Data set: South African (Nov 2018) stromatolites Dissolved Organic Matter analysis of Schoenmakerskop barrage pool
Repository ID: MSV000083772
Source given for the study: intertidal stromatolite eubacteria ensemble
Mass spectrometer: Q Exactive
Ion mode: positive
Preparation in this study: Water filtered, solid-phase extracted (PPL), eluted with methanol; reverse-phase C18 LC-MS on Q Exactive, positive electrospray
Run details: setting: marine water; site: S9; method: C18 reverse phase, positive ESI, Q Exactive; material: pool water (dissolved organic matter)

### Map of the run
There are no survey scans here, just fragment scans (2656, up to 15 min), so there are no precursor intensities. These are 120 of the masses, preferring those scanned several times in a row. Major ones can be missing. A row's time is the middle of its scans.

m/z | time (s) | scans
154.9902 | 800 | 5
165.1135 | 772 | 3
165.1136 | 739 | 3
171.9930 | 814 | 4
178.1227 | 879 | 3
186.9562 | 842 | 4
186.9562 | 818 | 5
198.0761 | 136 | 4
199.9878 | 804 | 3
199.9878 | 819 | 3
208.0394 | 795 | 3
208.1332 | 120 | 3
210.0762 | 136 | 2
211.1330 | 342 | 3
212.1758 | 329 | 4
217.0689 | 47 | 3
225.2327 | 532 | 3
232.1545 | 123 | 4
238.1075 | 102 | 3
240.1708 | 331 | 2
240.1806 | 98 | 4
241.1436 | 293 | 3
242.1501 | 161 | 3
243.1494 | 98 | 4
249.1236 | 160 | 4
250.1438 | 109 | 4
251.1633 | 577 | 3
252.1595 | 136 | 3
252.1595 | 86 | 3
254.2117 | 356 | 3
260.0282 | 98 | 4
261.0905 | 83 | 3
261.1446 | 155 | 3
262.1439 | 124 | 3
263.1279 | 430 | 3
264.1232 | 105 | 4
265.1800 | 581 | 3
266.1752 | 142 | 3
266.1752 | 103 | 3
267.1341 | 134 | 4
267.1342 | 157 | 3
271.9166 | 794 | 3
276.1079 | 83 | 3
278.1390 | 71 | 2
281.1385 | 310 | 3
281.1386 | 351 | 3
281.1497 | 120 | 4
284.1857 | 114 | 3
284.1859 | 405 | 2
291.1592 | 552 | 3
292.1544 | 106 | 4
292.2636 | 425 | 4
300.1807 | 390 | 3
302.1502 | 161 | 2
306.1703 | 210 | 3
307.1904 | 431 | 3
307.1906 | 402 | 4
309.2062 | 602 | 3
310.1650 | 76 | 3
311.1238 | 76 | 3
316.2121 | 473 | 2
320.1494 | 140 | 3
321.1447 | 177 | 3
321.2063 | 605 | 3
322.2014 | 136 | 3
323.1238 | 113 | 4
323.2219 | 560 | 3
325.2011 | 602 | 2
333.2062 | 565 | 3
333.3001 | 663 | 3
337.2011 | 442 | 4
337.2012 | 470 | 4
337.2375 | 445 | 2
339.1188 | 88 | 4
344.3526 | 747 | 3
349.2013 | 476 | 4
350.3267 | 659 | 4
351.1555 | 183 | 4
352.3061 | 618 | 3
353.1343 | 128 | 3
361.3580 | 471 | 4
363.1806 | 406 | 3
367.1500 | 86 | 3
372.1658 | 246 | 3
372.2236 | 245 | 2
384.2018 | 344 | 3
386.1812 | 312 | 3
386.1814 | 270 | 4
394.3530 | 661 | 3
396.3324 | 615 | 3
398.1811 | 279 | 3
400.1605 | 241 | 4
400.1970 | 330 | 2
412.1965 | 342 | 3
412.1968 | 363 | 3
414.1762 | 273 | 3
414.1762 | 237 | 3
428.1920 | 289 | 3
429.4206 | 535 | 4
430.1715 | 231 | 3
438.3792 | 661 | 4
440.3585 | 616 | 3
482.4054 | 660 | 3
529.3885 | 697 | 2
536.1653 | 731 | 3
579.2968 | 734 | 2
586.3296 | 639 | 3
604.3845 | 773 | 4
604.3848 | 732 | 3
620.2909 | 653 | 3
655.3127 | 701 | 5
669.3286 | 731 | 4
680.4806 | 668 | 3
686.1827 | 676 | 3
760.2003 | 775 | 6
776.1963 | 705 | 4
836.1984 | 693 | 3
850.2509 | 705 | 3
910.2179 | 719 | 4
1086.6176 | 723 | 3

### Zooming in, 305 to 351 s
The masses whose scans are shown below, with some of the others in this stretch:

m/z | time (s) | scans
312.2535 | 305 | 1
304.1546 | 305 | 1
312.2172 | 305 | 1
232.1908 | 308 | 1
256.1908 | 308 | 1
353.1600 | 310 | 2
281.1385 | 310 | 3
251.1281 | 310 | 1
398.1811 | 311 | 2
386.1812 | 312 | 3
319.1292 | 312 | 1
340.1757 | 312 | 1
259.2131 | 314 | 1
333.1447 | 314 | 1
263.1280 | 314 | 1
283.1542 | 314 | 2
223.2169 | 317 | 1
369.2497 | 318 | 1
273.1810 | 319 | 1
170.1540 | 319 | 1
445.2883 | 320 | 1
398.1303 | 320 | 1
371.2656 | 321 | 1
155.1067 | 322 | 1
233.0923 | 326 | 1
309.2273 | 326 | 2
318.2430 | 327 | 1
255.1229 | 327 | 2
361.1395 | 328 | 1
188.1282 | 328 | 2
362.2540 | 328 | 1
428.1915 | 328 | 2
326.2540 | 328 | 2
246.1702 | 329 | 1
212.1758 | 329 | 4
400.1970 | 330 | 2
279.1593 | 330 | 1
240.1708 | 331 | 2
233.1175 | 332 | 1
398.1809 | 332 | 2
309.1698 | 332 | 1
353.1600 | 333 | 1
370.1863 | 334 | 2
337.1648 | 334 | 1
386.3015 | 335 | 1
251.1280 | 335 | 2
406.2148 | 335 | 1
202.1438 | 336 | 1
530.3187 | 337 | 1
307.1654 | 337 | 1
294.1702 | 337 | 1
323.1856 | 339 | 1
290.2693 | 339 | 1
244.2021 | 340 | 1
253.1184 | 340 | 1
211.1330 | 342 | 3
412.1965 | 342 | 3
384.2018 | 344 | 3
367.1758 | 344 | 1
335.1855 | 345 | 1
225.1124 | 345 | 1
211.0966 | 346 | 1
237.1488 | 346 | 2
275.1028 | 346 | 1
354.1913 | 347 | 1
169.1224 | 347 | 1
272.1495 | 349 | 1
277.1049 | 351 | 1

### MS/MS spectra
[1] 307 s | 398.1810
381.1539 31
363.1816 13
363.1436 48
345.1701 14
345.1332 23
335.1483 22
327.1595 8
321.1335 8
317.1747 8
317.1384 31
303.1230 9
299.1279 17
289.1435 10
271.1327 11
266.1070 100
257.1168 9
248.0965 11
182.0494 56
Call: Likely formula C19H24O8 ([M+NH4]+, ion C19H28NO8+).

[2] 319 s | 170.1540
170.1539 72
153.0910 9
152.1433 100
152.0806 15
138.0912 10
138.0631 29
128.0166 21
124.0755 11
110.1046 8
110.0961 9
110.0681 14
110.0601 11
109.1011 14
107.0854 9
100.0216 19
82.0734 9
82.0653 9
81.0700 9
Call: Composition C10H20NO+; not identified further.

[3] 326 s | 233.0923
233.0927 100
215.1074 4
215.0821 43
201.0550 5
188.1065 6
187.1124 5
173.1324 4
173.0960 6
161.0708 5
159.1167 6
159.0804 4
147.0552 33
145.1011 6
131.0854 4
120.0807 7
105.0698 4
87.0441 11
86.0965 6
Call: Composition C12H13N2O3+; not identified further.
Peak assignments:
233.0927 C12H13N2O3+ precursor
215.0821 C12H11N2O2+ (H2O lost)
161.0708 C9H9N2O+ (C3H4O2 lost)
159.0804 C11H11O+ (CH2N2O2 lost)
147.0552 C8H7N2O+ (C4H6O2 lost)
145.1011 C11H13+ (CN2O3 lost)
131.0854 C10H11+ (C2H2N2O3 lost)
120.0807 C8H10N+ (C4H3NO3 lost)
105.0698 C8H9+ (C4H4N2O3 lost)
87.0441 C4H7O2+ (C8H6N2O lost)

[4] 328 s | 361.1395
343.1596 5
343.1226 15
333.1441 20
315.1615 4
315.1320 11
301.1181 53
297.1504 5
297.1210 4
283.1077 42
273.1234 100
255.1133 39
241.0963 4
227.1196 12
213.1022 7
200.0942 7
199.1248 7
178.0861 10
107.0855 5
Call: Likely formula C18H20N2O6 ([M+H]+, ion C18H21N2O6+).
Peak assignments:
333.1441 C17H21N2O5+ (CO lost)
301.1181 C16H17N2O4+ (C2H4O2 lost)
283.1077 C16H15N2O3+ (C2H6O3 lost)
273.1234 C15H17N2O3+ (C3H4O3 lost)
255.1133 C15H15N2O2+ (C3H6O4 lost)
241.0963 C14H13N2O2+ (C4H8O4 lost)
213.1022 C13H13N2O+ (C5H8O5 lost)
178.0861 C10H12NO2+ (C8H9NO4 lost)
107.0855 C8H11+
Structure candidates for C18H20N2O6 [M+H]+, most likely first:
9% CC1=C(CCC(=O)O)C(=Cc2[nH]c(C=O)c(C)c2CCC(=O)O)NC1=O (in silico)
3% Cc1c(-c2[nH]c(C=O)c(CCC(=O)O)c2C)[nH]c(C=O)c1CCC(=O)O (in silico)
3% Cc1c(C=O)[nH]c(-c2[nH]c(C=O)c(C)c2CCC(=O)O)c1CCC(=O)O (in silico)
85% other

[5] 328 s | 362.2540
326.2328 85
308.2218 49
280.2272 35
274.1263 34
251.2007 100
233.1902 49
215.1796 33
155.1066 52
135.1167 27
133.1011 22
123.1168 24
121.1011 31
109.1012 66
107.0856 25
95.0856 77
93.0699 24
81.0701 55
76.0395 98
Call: Likely formula C18H35NO6 ([M+H]+, ion C18H36NO6+).
Peak assignments:
326.2328 C18H32NO4+ (2 H2O lost)
308.2218 C18H30NO3+ (3 H2O lost)
280.2272 C17H30NO2+
251.2007 C16H27O2+
233.1902 C16H25O+
215.1796 C16H23+
155.1066 C9H15O2+
135.1167 C10H15+
133.1011 C10H13+
123.1168 C9H15+
121.1011 C9H13+
109.1012 C8H13+
107.0856 C8H11+
95.0856 C7H11+
93.0699 C7H9+
81.0701 C6H9+
76.0395 C2H6NO2+
Structure candidates for C18H35NO6 [M+H]+, most likely first:
16% O=C(O)CNC(=O)CCCCCCCC(O)C(O)CCCCCCO (in silico)
84% other

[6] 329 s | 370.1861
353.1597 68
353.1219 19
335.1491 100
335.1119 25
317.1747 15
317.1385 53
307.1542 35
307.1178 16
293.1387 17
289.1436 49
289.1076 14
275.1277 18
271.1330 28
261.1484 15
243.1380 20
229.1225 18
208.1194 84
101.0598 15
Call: Likely formula C18H24O7 ([M+NH4]+, ion C18H28NO7+).
Peak assignments:
353.1597 C18H25O7+ (NH3 lost)
335.1491 C18H23O6+ (H2O + NH3 lost)
317.1385 C18H21O5+ (2 H2O + NH3 lost)
307.1542 C17H23O5+ (CH5NO2 lost)
307.1178 C16H19O6+
293.1387 C16H21O5+ (C2H7NO2 lost)
289.1436 C17H21O4+
289.1076 C16H17O5+
275.1277 C16H19O4+
271.1330 C17H19O3+
261.1484 C16H21O3+ (C2H7NO4 lost)
243.1380 C16H19O2+
229.1225 C15H17O2+
101.0598 C5H9O2+

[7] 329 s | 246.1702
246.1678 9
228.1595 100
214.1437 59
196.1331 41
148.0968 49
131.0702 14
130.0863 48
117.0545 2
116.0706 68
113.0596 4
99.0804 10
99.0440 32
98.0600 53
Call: Composition C12H24NO4+; not identified further.
Peak assignments:
246.1678 C12H24NO4+ precursor
228.1595 C12H22NO3+ (H2O lost)
214.1437 C11H20NO3+ (CH4O lost)
196.1331 C11H18NO2+
148.0968 C6H14NO3+ (C6H10O lost)
131.0702 C6H11O3+ (C6H13NO lost)
130.0863 C6H12NO2+ (C6H12O2 lost)
116.0706 C5H10NO2+ (C7H14O2 lost)
113.0596 C6H9O2+ (C6H15NO2 lost)
99.0804 C6H11O+ (C6H13NO3 lost)
99.0440 C5H7O2+ (C7H17NO2 lost)
98.0600 C5H8NO+ (C7H16O3 lost)

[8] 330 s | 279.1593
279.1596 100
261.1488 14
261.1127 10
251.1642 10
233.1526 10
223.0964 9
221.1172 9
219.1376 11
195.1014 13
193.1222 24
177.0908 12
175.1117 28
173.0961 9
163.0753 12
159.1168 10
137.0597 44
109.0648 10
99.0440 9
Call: Precursor ion composition C16H23O4+; no structure assigned.
Peak assignments:
279.1596 C16H23O4+ precursor
261.1488 C16H21O3+ (H2O lost)
251.1642 C15H23O3+ (CO lost)
233.1526 C15H21O2+ (CH2O2 lost)
223.0964 C12H15O4+ (C4H8 lost)
221.1172 C13H17O3+ (C3H6O lost)
219.1376 C14H19O2+ (C2H4O2 lost)
195.1014 C11H15O3+ (C5H8O lost)
193.1222 C12H17O2+ (C4H6O2 lost)
177.0908 C11H13O2+ (C5H10O2 lost)
175.1117 C12H15O+ (C4H8O3 lost)
173.0961 C12H13O+ (C4H10O3 lost)
163.0753 C10H11O2+ (C6H12O2 lost)
159.1168 C12H15+ (C4H8O4 lost)
137.0597 C8H9O2+ (C8H14O2 lost)
109.0648 C7H9O+ (C9H14O3 lost)
99.0440 C5H7O2+ (C11H16O2 lost)

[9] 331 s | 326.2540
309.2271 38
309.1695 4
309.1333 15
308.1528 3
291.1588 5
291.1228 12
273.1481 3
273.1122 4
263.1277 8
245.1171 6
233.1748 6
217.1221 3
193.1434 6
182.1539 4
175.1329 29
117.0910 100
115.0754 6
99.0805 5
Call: Likely formula C15H32O6 ([M+NH4]+, ion C15H36NO6+). Likely class: Organooxygen compounds.
Peak assignments:
309.2271 C15H33O6+ (NH3 lost)
233.1748 C12H25O4+
193.1434 C9H21O4+ (C6H15NO2 lost)
175.1329 C9H19O3+
117.0910 C6H13O2+
115.0754 C6H11O2+
99.0805 C6H11O+

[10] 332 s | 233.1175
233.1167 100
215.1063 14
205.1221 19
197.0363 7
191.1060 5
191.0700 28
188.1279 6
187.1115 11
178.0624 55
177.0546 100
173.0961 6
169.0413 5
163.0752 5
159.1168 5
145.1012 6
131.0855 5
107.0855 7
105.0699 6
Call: Composition C14H17O3+; not identified further.
Peak assignments:
233.1167 C14H17O3+ precursor
215.1063 C14H15O2+ (H2O lost)
205.1221 C13H17O2+ (CO lost)
191.1060 C12H15O2+ (C2H2O lost)
191.0700 C11H11O3+ (C3H6 lost)
187.1115 C13H15O+ (CH2O2 lost)
178.0624 C10H10O3+•
177.0546 C10H9O3+ (C4H8 lost)
173.0961 C12H13O+ (C2H4O2 lost)
163.0752 C10H11O2+ (C4H6O lost)
159.1168 C12H15+ (C2H2O3 lost)
145.1012 C11H13+ (C3H4O3 lost)
131.0855 C10H11+ (C4H6O3 lost)
107.0855 C8H11+ (C6H6O3 lost)
105.0699 C8H9+ (C6H8O3 lost)

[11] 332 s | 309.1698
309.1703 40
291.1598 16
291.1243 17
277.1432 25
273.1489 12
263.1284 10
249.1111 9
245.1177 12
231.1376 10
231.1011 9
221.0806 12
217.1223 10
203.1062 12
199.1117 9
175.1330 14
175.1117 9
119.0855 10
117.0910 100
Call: Composition C17H25O5+; not identified further.
Peak assignments:
309.1703 C17H25O5+ precursor
291.1598 C17H23O4+ (H2O lost)
277.1432 C16H21O4+ (CH4O lost)
273.1489 C17H21O3+ (2 H2O lost)
263.1284 C15H19O4+ (C2H6O lost)
249.1111 C14H17O4+ (C3H8O lost)
245.1177 C15H17O3+
231.1376 C15H19O2+ (C2H6O3 lost)
231.1011 C14H15O3+
221.0806 C12H13O4+ (C5H12O lost)
217.1223 C14H17O2+ (C3H8O3 lost)
203.1062 C13H15O2+ (C4H10O3 lost)
199.1117 C14H15O+
175.1330 C9H19O3+ (C8H6O2 lost)
175.1117 C12H15O+ (C5H10O4 lost)
119.0855 C9H11+ (C8H14O5 lost)
117.0910 C6H13O2+ (C11H12O3 lost)

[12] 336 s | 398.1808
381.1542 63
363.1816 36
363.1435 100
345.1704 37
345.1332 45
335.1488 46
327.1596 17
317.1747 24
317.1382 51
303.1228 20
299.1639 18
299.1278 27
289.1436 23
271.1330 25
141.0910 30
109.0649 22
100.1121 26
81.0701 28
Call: Composition C19H28NO8+; not identified further.
Peak assignments:
381.1542 C19H25O8+ (NH3 lost)
363.1435 C19H23O7+ (H2O + NH3 lost)
345.1332 C19H21O6+ (2 H2O + NH3 lost)
335.1488 C18H23O6+ (CH5NO2 lost)
317.1382 C18H21O5+
303.1228 C17H19O5+
299.1278 C18H19O4+
289.1436 C17H21O4+ (C2H7NO4 lost)
271.1330 C17H19O3+
141.0910 C8H13O2+
109.0649 C7H9O+
81.0701 C6H9+

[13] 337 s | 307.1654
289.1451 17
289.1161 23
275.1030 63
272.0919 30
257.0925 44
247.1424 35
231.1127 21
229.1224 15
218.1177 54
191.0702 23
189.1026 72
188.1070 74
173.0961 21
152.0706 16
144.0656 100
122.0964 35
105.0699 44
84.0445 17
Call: Ion formula probably C16H23N2O4+.
Peak assignments:
231.1127 C13H15N2O2+ (C3H8O2 lost)
229.1224 C15H17O2+ (CH6N2O2 lost)
218.1177 C13H16NO2+ (C3H7NO2 lost)
191.0702 C11H11O3+ (C5H12N2O lost)
189.1026 C11H13N2O+ (C5H10O3 lost)
188.1070 C12H14NO+ (C4H9NO3 lost)
173.0961 C12H13O+ (C4H10N2O3 lost)
152.0706 C8H10NO2+ (C8H13NO2 lost)
144.0656 C6H10NO3+ (C10H13NO lost)
122.0964 C8H12N+ (C8H11NO4 lost)
105.0699 C8H9+
84.0445 C4H6NO+

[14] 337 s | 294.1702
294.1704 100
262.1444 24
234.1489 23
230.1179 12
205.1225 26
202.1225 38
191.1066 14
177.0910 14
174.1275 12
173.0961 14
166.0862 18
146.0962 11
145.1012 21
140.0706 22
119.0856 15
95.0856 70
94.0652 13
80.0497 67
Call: Composition C16H24NO4+; not identified further.
Peak assignments:
294.1704 C16H24NO4+ precursor
262.1444 C15H20NO3+ (CH4O lost)
234.1489 C14H20NO2+ (C2H4O2 lost)
230.1179 C14H16NO2+
205.1225 C13H17O2+ (C3H7NO2 lost)
202.1225 C13H16NO+ (C3H8O3 lost)
191.1066 C12H15O2+ (C4H9NO2 lost)
177.0910 C11H13O2+ (C5H11NO2 lost)
174.1275 C12H16N+ (C4H8O4 lost)
173.0961 C12H13O+ (C4H11NO3 lost)
166.0862 C9H12NO2+ (C7H12O2 lost)
146.0962 C10H12N+ (C6H12O4 lost)
145.1012 C11H13+ (C5H11NO4 lost)
140.0706 C7H10NO2+ (C9H14O2 lost)
119.0856 C9H11+ (C7H13NO4 lost)
95.0856 C7H11+ (C9H13NO4 lost)
94.0652 C6H8N+
80.0497 C5H6N+

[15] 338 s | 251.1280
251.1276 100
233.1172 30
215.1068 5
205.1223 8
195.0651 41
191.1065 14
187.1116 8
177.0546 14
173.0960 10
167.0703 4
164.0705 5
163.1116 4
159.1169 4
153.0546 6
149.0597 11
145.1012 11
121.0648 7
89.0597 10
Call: Likely formula C14H18O4 ([M+H]+, ion C14H19O4+).
Peak assignments:
251.1276 C14H19O4+ precursor
233.1172 C14H17O3+ (H2O lost)
215.1068 C14H15O2+ (2 H2O lost)
205.1223 C13H17O2+ (CH2O2 lost)
195.0651 C10H11O4+ (C4H8 lost)
191.1065 C12H15O2+ (C2H4O2 lost)
187.1116 C13H15O+ (CH2O2 + H2O lost)
177.0546 C10H9O3+ (C4H10O lost)
173.0960 C12H13O+ (C2H6O3 lost)
167.0703 C9H11O3+ (C5H8O lost)
163.1116 C11H15O+ (C3H4O3 lost)
159.1169 C12H15+ (C2H4O4 lost)
153.0546 C8H9O3+ (C6H10O lost)
149.0597 C9H9O2+ (C5H10O2 lost)
145.1012 C11H13+ (C3H6O4 lost)
121.0648 C8H9O+ (C6H10O3 lost)

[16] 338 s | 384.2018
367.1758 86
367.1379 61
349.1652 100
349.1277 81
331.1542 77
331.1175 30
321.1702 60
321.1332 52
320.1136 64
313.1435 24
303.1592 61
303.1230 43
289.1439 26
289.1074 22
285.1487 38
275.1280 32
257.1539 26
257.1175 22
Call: Likely formula C19H26O7 ([M+NH4]+, ion C19H30NO7+).
Peak assignments:
367.1758 C19H27O7+ (NH3 lost)
349.1652 C19H25O6+ (H2O + NH3 lost)
331.1542 C19H23O5+ (2 H2O + NH3 lost)
321.1702 C18H25O5+ (CH5NO2 lost)
321.1332 C17H21O6+
313.1435 C19H21O4+
303.1592 C18H23O4+
303.1230 C17H19O5+
289.1439 C17H21O4+
289.1074 C16H17O5+
285.1487 C18H21O3+
275.1280 C16H19O4+
257.1539 C17H21O2+
257.1175 C16H17O3+

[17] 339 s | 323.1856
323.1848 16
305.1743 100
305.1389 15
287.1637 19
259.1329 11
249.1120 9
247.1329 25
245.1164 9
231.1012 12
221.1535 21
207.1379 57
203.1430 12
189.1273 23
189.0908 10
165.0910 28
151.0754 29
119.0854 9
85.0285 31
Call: Composition C18H27O5+; not identified further.
Peak assignments:
323.1848 C18H27O5+ precursor
305.1743 C18H25O4+ (H2O lost)
287.1637 C18H23O3+ (2 H2O lost)
259.1329 C16H19O3+
249.1120 C14H17O4+ (C4H10O lost)
247.1329 C15H19O3+ (C3H8O2 lost)
245.1164 C15H17O3+
221.1535 C14H21O2+ (C4H6O3 lost)
207.1379 C13H19O2+ (C5H8O3 lost)
203.1430 C14H19O+ (C4H8O4 lost)
189.1273 C13H17O+ (C5H10O4 lost)
189.0908 C12H13O2+ (C6H14O3 lost)
165.0910 C10H13O2+ (C8H14O3 lost)
151.0754 C9H11O2+ (C9H16O3 lost)
119.0854 C9H11+
85.0285 C4H5O2+

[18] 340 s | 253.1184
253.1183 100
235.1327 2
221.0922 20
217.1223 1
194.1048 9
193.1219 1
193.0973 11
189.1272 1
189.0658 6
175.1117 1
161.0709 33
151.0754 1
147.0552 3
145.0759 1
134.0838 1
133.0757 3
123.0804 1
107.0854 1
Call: Likely formula C12H16N2O4 ([M+H]+, ion C12H17N2O4+).
Peak assignments:
253.1183 C12H17N2O4+ precursor
221.0922 C11H13N2O3+ (CH4O lost)
194.1048 C10H14N2O2+•
193.0973 C10H13N2O2+ (C2H4O2 lost)
189.0658 C10H9N2O2+
161.0709 C9H9N2O+ (C3H8O3 lost)
147.0552 C8H7N2O+ (C4H10O3 lost)
133.0757 C8H9N2+ (C4H8O4 lost)
Structure candidates for C12H16N2O4 [M+H]+, most likely first:
11% methyl 3-[5-(3-methoxy-3-oxopropyl)pyrazin-2-yl]propanoate, COC(=O)CCc1cnc(CCC(=O)OC)cn1
89% other

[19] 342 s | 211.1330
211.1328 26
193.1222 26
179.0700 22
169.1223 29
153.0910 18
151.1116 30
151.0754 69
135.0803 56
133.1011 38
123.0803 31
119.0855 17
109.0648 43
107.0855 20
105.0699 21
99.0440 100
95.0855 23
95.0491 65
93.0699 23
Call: Composition C12H19O3+; not identified further.
Peak assignments:
211.1328 C12H19O3+ precursor
193.1222 C12H17O2+ (H2O lost)
169.1223 C10H17O2+ (C2H2O lost)
153.0910 C9H13O2+ (C3H6O lost)
151.1116 C10H15O+ (C2H4O2 lost)
151.0754 C9H11O2+ (C3H8O lost)
135.0803 C9H11O+ (C3H8O2 lost)
133.1011 C10H13+ (C2H6O3 lost)
123.0803 C8H11O+ (C4H8O2 lost)
119.0855 C9H11+ (C3H8O3 lost)
109.0648 C7H9O+ (C5H10O2 lost)
107.0855 C8H11+ (C4H8O3 lost)
105.0699 C8H9+ (C4H10O3 lost)
99.0440 C5H7O2+ (C7H12O lost)
95.0855 C7H11+ (C5H8O3 lost)
95.0491 C6H7O+ (C6H12O2 lost)
93.0699 C7H9+ (C5H10O3 lost)

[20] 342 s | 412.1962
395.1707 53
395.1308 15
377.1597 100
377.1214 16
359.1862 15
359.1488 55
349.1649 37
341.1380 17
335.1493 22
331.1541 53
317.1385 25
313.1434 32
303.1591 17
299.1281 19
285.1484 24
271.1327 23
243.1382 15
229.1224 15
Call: Likely formula C20H26O8 ([M+NH4]+, ion C20H30NO8+).
Peak assignments:
395.1707 C20H27O8+ (NH3 lost)
377.1597 C20H25O7+ (H2O + NH3 lost)
359.1488 C20H23O6+ (2 H2O + NH3 lost)
349.1649 C19H25O6+ (CH5NO2 lost)
341.1380 C20H21O5+
335.1493 C18H23O6+ (C2H7NO2 lost)
331.1541 C19H23O5+
317.1385 C18H21O5+
313.1434 C19H21O4+
303.1591 C18H23O4+ (C2H7NO4 lost)
299.1281 C18H19O4+
285.1484 C18H21O3+
271.1327 C17H19O3+
243.1382 C16H19O2+ (C4H11NO6 lost)
229.1224 C15H17O2+ (C5H13NO6 lost)

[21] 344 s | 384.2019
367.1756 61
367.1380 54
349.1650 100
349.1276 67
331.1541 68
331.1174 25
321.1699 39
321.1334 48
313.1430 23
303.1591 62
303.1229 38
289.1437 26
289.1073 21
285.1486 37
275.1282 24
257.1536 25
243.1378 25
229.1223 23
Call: Likely formula C19H26O7 ([M+NH4]+, ion C19H30NO7+).
Peak assignments:
367.1756 C19H27O7+ (NH3 lost)
349.1650 C19H25O6+ (H2O + NH3 lost)
331.1541 C19H23O5+ (2 H2O + NH3 lost)
321.1699 C18H25O5+ (CH5NO2 lost)
321.1334 C17H21O6+
313.1430 C19H21O4+
303.1591 C18H23O4+
303.1229 C17H19O5+
289.1437 C17H21O4+
289.1073 C16H17O5+
285.1486 C18H21O3+
275.1282 C16H19O4+
257.1536 C17H21O2+
243.1378 C16H19O2+

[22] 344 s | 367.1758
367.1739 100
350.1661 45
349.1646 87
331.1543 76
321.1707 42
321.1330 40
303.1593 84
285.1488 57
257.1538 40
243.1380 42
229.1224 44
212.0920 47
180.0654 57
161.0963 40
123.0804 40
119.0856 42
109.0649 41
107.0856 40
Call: Appears at about the same time as scan 16, and the two masses fit one molecule, C19H26O7, as [M+NH4]+ there and [M+H]+ here. So this ion is probably C19H27O7+.
Peak assignments:
367.1739 C19H27O7+ precursor
349.1646 C19H25O6+ (H2O lost)
331.1543 C19H23O5+ (2 H2O lost)
321.1707 C18H25O5+ (CH2O2 lost)
321.1330 C17H21O6+ (C2H6O lost)
303.1593 C18H23O4+ (CH2O2 + H2O lost)
285.1488 C18H21O3+
257.1538 C17H21O2+ (C2H6O5 lost)
243.1380 C16H19O2+ (C3H8O5 lost)
229.1224 C15H17O2+ (C4H10O5 lost)
161.0963 C11H13O+
123.0804 C8H11O+
119.0856 C9H11+
109.0649 C7H9O+
107.0856 C8H11+

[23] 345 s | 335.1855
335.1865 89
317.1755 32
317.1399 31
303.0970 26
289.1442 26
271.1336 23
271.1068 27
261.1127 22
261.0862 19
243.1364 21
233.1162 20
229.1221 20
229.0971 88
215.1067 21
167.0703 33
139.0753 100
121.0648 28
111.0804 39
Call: Composition C19H27O5+; not identified further.
Peak assignments:
335.1865 C19H27O5+ precursor
317.1755 C19H25O4+ (H2O lost)
289.1442 C17H21O4+ (C2H6O lost)
271.1336 C17H19O3+
261.1127 C15H17O4+ (C4H10O lost)
233.1162 C14H17O3+ (C5H10O2 lost)
229.1221 C15H17O2+ (C4H10O3 lost)
215.1067 C14H15O2+ (C5H12O3 lost)
167.0703 C9H11O3+ (C10H16O2 lost)
139.0753 C8H11O2+ (C11H16O3 lost)
121.0648 C8H9O+
111.0804 C7H11O+

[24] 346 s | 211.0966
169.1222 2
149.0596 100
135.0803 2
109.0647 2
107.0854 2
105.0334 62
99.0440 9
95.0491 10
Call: [M+H]+ of C11H14O4; best candidate, uncertain: 2-(2-Hydroxyethoxy)ethyl benzoate, O=C(OCCOCCO)c1ccccc1. Likely class: Benzene and substituted derivatives.
Peak assignments:
149.0596 C9H9O2+ (C2H6O2 lost)
105.0334 C7H5O+ (C4H10O3 lost)
99.0440 C5H7O2+ (C6H8O2 lost)
95.0491 C6H7O+ (C5H8O3 lost)
Structure candidates for C11H14O4 [M+H]+, most likely first:
55% 2-(2-Hydroxyethoxy)ethyl benzoate, O=C(OCCOCCO)c1ccccc1
45% other

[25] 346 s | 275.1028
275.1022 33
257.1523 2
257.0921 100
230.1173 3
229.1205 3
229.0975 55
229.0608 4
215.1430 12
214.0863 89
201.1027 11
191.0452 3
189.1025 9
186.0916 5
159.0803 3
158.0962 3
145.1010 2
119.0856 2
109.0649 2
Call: Likely formula C14H14N2O4 ([M+H]+, ion C14H15N2O4+).
Peak assignments:
275.1022 C14H15N2O4+ precursor
257.0921 C14H13N2O3+ (H2O lost)
229.0975 C13H13N2O2+ (CH2O2 lost)
214.0863 C13H12NO2+ (CH3NO2 lost)
201.1027 C12H13N2O+ (C2H2O3 lost)
189.1025 C11H13N2O+ (C3H2O3 lost)
186.0916 C12H12NO+ (C2H3NO3 lost)

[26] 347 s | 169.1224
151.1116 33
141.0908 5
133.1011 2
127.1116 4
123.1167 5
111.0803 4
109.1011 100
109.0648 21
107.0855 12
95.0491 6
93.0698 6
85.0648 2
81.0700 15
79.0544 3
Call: Composition C10H17O2+; not identified further.
Peak assignments:
151.1116 C10H15O+ (H2O lost)
141.0908 C8H13O2+ (C2H4 lost)
127.1116 C8H15O+ (C2H2O lost)
123.1167 C9H15+ (CH2O2 lost)
111.0803 C7H11O+ (C3H6O lost)
109.1011 C8H13+ (C2H4O2 lost)
109.0648 C7H9O+ (C3H8O lost)
107.0855 C8H11+ (C2H6O2 lost)
95.0491 C6H7O+ (C4H10O lost)
93.0698 C7H9+ (C3H8O2 lost)
81.0700 C6H9+ (C4H8O2 lost)

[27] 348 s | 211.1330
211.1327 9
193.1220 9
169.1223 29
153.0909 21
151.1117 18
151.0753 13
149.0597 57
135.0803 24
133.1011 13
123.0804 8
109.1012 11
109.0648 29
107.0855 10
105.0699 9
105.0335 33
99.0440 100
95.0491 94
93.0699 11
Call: Composition C12H19O3+; not identified further.
Peak assignments:
211.1327 C12H19O3+ precursor
193.1220 C12H17O2+ (H2O lost)
169.1223 C10H17O2+ (C2H2O lost)
153.0909 C9H13O2+ (C3H6O lost)
151.1117 C10H15O+ (C2H4O2 lost)
151.0753 C9H11O2+ (C3H8O lost)
149.0597 C9H9O2+
135.0803 C9H11O+ (C3H8O2 lost)
133.1011 C10H13+ (C2H6O3 lost)
123.0804 C8H11O+ (C4H8O2 lost)
109.1012 C8H13+ (C4H6O3 lost)
109.0648 C7H9O+ (C5H10O2 lost)
107.0855 C8H11+ (C4H8O3 lost)
105.0699 C8H9+ (C4H10O3 lost)
105.0335 C7H5O+
99.0440 C5H7O2+ (C7H12O lost)
95.0491 C6H7O+ (C6H12O2 lost)
93.0699 C7H9+ (C5H10O3 lost)

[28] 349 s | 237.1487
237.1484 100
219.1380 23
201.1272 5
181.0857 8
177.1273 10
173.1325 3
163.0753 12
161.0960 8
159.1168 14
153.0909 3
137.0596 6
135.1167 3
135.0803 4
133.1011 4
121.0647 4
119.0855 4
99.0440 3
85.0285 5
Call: Composition C14H21O3+; not identified further.
Peak assignments:
237.1484 C14H21O3+ precursor
219.1380 C14H19O2+ (H2O lost)
201.1272 C14H17O+ (2 H2O lost)
181.0857 C10H13O3+ (C4H8 lost)
177.1273 C12H17O+ (C2H4O2 lost)
173.1325 C13H17+ (CH2O2 + H2O lost)
163.0753 C10H11O2+ (C4H10O lost)
161.0960 C11H13O+ (C3H8O2 lost)
159.1168 C12H15+ (C2H6O3 lost)
153.0909 C9H13O2+ (C5H8O lost)
137.0596 C8H9O2+ (C6H12O lost)
135.1167 C10H15+ (C4H6O3 lost)
135.0803 C9H11O+ (C5H10O2 lost)
133.1011 C10H13+ (C4H8O3 lost)
121.0647 C8H9O+ (C6H12O2 lost)
119.0855 C9H11+ (C5H10O3 lost)
99.0440 C5H7O2+ (C9H14O lost)
85.0285 C4H5O2+ (C10H16O lost)

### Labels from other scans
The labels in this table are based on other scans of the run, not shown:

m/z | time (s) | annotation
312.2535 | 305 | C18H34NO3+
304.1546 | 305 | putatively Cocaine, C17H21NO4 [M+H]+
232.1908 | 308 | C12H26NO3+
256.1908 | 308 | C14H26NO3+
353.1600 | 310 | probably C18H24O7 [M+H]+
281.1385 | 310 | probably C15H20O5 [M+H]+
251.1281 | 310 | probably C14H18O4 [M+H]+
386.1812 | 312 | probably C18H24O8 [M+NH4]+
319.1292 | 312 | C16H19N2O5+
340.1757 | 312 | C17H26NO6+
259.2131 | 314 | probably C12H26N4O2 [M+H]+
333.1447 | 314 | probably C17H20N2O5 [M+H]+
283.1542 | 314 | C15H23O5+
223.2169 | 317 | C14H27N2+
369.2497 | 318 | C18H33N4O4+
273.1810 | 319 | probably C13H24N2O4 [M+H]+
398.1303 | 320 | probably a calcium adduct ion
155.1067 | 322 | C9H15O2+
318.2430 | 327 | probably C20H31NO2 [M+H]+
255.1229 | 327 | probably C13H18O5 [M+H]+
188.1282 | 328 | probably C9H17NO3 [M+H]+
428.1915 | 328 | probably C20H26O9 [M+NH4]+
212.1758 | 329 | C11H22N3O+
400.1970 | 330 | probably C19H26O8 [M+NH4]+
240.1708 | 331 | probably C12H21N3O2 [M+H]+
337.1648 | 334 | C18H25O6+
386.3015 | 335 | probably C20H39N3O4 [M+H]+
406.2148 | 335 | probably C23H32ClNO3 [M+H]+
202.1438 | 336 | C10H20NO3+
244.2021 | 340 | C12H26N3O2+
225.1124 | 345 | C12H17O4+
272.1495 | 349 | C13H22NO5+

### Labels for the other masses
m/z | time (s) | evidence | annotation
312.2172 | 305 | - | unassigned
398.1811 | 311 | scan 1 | probably C19H24O8 [M+NH4]+
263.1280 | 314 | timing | probably [M+H-H2O]+ of the molecule that gives 281.1385 (C15H20O5)
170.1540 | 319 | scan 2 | probably C10H20NO+
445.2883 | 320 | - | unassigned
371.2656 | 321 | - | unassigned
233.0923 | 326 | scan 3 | C12H13N2O3+
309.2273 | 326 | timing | probably [M+H]+ of the molecule that gives 326.2540 (C15H32O6)
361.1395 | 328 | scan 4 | probably C18H20N2O6 [M+H]+
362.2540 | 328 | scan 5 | probably C18H35NO6 [M+H]+
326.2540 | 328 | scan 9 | probably C15H32O6 [M+NH4]+
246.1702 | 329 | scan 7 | C12H24NO4+
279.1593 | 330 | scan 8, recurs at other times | C16H23O4+ (perhaps background, or a peak's tail)
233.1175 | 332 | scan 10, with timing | probably [M+H-H2O]+ of the molecule that gives 251.1280 (C14H18O4)
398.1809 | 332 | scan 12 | C19H28NO8+
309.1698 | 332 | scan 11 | C17H25O5+
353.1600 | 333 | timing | probably [M+H]+ of the molecule that gives 370.1863 (C18H24O7)
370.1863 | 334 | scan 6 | probably C18H24O7 [M+NH4]+
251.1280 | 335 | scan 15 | probably C14H18O4 [M+H]+
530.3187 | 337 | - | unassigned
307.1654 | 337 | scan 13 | tentatively C16H23N2O4+
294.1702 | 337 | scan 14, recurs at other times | C16H24NO4+ (perhaps background, or a peak's tail)
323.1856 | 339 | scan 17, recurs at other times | C18H27O5+ (perhaps background, or a peak's tail)
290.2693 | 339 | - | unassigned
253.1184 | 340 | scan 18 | probably C12H16N2O4 [M+H]+
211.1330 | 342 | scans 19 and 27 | C12H19O3+
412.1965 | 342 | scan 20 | probably C20H26O8 [M+NH4]+
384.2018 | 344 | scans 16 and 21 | probably C19H26O7 [M+NH4]+
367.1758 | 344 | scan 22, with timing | probably [M+H]+ of the molecule that gives 384.2018 (C19H26O7)
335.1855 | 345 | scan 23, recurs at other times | C19H27O5+ (perhaps background, or a peak's tail)
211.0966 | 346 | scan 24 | tentatively 2-(2-Hydroxyethoxy)ethyl benzoate, C11H14O4 [M+H]+, usually a lab contaminant
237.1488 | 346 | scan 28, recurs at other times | C14H21O3+ (perhaps background, or a peak's tail)
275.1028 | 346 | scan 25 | probably C14H14N2O4 [M+H]+
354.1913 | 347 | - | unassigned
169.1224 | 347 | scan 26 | C10H17O2+
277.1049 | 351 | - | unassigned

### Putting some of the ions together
- At 310 s, 2 masses probably come from one molecule, C15H20O5: 281.1385 [M+H]+ and 263.1280 [M+H-H2O]+.
- At 328 s, 2 masses probably come from one molecule, C15H32O6: 326.2540 [M+NH4]+ and 309.2273 [M+H]+.
- At 334 s, 2 masses probably come from one molecule, C18H24O7: 370.1863 [M+NH4]+ and 353.1600 [M+H]+.
- At 335 s, 2 masses probably come from one molecule, C14H18O4: 251.1280 [M+H]+ and 233.1175 [M+H-H2O]+.
- At 344 s, 2 masses probably come from one molecule, C19H26O7: 384.2018 [M+NH4]+ and 367.1758 [M+H]+.